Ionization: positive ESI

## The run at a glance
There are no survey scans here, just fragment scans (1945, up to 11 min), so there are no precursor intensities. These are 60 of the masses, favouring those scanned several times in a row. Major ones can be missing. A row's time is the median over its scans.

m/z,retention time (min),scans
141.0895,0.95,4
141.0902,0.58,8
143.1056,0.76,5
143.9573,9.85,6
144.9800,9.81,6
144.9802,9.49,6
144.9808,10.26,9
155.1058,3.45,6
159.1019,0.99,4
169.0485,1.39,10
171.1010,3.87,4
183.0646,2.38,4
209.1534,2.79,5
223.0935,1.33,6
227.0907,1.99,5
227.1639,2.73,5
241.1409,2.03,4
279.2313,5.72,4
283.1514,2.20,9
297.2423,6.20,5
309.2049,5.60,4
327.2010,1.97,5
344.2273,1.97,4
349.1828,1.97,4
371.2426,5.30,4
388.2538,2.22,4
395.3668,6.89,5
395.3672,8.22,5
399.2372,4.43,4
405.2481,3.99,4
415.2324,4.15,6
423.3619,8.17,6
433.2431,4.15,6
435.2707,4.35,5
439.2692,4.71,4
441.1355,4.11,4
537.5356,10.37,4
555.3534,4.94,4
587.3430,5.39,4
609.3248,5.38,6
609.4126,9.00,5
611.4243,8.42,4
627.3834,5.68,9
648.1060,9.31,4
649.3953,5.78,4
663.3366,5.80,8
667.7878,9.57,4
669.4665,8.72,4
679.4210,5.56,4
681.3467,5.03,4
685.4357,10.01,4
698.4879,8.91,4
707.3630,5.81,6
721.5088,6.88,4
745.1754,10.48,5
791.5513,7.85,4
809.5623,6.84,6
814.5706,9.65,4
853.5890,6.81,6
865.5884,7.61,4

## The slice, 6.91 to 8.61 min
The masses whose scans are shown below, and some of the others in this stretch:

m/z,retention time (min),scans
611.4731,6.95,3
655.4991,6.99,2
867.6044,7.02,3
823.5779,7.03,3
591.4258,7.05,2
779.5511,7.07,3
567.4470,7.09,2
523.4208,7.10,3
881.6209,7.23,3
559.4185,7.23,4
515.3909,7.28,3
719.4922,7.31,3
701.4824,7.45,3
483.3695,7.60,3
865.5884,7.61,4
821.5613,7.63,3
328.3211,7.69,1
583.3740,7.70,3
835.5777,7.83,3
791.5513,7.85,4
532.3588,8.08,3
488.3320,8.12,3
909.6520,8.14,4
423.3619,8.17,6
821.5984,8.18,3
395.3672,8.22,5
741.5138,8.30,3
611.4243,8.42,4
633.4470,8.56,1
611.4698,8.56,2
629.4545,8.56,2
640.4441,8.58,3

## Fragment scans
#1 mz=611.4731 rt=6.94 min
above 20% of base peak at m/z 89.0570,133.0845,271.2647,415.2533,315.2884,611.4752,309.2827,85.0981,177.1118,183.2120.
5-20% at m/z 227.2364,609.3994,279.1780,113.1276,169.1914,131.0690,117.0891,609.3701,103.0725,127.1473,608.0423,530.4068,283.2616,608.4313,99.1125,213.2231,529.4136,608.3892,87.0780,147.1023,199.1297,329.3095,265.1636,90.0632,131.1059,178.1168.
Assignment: Tentative composition C32H67O10+. A better scan would help confirm this.

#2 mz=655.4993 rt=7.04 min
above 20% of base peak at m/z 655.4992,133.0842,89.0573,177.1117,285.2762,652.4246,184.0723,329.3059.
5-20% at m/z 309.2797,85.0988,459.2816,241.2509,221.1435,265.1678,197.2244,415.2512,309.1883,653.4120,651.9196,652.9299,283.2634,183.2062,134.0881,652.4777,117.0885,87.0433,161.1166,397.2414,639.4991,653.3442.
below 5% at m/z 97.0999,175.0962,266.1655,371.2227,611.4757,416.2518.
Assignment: Tentative composition C34H71O11+. A better scan would help confirm this.

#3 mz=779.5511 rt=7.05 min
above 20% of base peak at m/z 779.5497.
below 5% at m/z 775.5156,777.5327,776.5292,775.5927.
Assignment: Tentative composition C39H80NaO13+. Another ion of the same compound would help confirm this.

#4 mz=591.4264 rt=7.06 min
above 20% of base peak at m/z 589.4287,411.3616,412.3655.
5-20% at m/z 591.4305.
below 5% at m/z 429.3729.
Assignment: Likely formula C35H58O7 ([M+H]+, ion C35H59O7+). Some main peaks are unassigned, so the spectrum may be mixed.

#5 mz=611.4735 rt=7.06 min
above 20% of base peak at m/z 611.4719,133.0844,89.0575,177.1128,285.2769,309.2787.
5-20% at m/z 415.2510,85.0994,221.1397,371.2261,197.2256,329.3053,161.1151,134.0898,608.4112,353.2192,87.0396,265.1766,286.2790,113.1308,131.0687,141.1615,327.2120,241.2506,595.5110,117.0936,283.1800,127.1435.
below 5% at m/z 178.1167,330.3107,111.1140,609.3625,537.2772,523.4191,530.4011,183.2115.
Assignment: Likely formula C32H66O10 ([M+H]+, ion C32H67O10+). A better scan would help confirm this. (p = 0.77).
Peak assignments:
131.0687 C6H11O3+
133.0844 C6H13O3+
197.2256 C14H29+
241.2506 C16H33O+
285.2769 C18H37O2+
309.2787 C20H37O2+
371.2261 C16H35O9+
415.2510 C18H39O10+
523.4191 C28H59O8+
611.4719 C32H67O10+ precursor
Chance of each structure for C32H66O10 [M+H]+:
CCCCCCCCCCCCCCOCCOCCOCCOCCOCCOCCOCCOCCOCCO, p=0.31
CC(C)(C)OCCCCCCCCCCCCOCCOCCOCCOCCOCCOCCOCCOCCO, p=0.05
CCCCCCCCCCCCOCCCCOCCOCCOCCOCCOCCOCCOCCOCCO, p=0.03
something else, p=0.61

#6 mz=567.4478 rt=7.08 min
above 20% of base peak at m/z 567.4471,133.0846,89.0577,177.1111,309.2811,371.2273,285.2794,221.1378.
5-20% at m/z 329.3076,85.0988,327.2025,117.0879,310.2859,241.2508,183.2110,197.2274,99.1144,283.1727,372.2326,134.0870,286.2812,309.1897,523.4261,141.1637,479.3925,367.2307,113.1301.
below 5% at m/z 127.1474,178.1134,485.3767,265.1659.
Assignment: Tentative composition C30H63O9+. A better scan would help confirm this.

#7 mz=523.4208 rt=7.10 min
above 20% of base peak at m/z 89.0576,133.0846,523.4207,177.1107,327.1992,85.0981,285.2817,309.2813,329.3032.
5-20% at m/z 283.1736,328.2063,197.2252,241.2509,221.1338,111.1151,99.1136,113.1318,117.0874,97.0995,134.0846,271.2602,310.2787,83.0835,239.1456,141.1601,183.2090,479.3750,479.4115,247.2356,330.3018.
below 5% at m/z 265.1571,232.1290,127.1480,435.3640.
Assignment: Likely formula C28H58O8 ([M+H]+, ion C28H59O8+). A better scan would help confirm this. (p = 0.74).
Peak assignments:
113.1318 C8H17+
127.1480 C9H19+
183.2090 C13H27+
197.2252 C14H29+
241.2509 C16H33O+
283.1736 C12H27O7+
327.1992 C14H31O8+
329.3032 C20H41O3+
435.3640 C24H51O6+
523.4207 C28H59O8+ precursor
Chance of each structure for C28H58O8 [M+H]+:
CCCCCCCCCCCCCCOCCOCCOCCOCCOCCOCCOCCO, p=0.28
something else, p=0.72

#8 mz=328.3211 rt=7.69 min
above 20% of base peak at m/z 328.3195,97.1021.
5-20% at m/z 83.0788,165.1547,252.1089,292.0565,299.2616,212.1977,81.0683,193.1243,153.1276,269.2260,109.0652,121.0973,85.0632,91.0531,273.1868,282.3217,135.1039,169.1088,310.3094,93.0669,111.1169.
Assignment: Tentative composition C20H42NO2+.

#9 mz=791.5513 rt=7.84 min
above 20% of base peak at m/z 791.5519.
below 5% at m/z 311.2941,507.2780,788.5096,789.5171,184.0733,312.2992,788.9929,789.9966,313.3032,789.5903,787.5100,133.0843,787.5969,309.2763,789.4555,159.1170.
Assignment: Tentative composition C41H80N2O10P+. A better scan would help confirm this.

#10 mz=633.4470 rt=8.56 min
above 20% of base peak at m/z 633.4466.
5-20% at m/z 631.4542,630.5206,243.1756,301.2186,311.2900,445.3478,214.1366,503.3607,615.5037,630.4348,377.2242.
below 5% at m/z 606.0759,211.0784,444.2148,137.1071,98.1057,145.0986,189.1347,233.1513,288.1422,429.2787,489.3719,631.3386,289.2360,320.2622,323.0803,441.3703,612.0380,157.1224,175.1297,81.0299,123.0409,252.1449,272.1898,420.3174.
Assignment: Tentative composition C39H62NaO5+. Another ion of the same compound would help confirm this.

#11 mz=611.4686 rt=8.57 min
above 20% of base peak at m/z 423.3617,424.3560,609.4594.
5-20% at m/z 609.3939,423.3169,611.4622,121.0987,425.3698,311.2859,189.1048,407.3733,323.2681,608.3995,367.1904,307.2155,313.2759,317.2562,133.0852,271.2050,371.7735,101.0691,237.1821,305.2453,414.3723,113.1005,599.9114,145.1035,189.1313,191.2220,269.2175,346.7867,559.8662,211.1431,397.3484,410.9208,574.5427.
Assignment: Tentative composition C39H63O5+. A better scan would help confirm this.

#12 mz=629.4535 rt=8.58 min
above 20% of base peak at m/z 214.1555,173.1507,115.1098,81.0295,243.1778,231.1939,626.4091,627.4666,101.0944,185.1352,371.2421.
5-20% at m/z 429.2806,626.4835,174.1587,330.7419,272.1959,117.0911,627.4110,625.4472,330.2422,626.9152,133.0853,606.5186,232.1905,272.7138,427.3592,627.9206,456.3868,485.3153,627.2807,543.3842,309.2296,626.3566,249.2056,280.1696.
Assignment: Low-mass fragments fit 174.1587 C8H20N3O+, 133.0853 C6H13O3+, 117.0911 C6H13O2+.

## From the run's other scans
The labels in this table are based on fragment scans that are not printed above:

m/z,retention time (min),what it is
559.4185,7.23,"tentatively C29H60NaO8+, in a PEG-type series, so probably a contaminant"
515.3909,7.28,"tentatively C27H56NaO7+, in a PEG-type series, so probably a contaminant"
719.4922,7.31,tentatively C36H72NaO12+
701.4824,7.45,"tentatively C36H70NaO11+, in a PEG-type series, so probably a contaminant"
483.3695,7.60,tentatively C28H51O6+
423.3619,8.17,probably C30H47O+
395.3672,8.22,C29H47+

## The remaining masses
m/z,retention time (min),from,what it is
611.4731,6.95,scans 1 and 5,"probably C32H66O10 [M+H]+, in a PEG-type series, so probably a contaminant"
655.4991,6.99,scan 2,"tentatively C34H71O11+, in a PEG-type series, so probably a contaminant"
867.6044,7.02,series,"likely a PEG-type polymer or detergent, in a series with steps of C2H4O"
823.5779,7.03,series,"likely a PEG-type polymer or detergent, in a series with steps of C2H4O"
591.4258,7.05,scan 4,probably C35H58O7 [M+H]+ (the spectrum may be mixed)
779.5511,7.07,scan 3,"tentatively C39H80NaO13+, in a PEG-type series, so probably a contaminant"
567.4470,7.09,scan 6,"tentatively C30H63O9+, in a PEG-type series, so probably a contaminant"
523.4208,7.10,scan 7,"probably C28H58O8 [M+H]+, in a PEG-type series, so probably a contaminant"
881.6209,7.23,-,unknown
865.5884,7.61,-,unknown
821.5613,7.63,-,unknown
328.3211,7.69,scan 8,tentatively C20H42NO2+
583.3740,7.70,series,"likely a PEG-type polymer or detergent, in a series with steps of C2H4O"
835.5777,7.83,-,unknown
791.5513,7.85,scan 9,tentatively C41H80N2O10P+
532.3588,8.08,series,"likely a PEG-type polymer or detergent, in a series with steps of C2H4O"
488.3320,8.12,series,"likely a PEG-type polymer or detergent, in a series with steps of C2H4O"
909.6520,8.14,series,"likely a PEG-type polymer or detergent, in a series with steps of C2H4O"
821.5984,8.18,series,"likely a PEG-type polymer or detergent, in a series with steps of C2H4O"
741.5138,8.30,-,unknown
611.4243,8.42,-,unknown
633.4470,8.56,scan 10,tentatively C39H62NaO5+
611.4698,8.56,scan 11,tentatively C39H63O5+
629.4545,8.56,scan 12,unknown
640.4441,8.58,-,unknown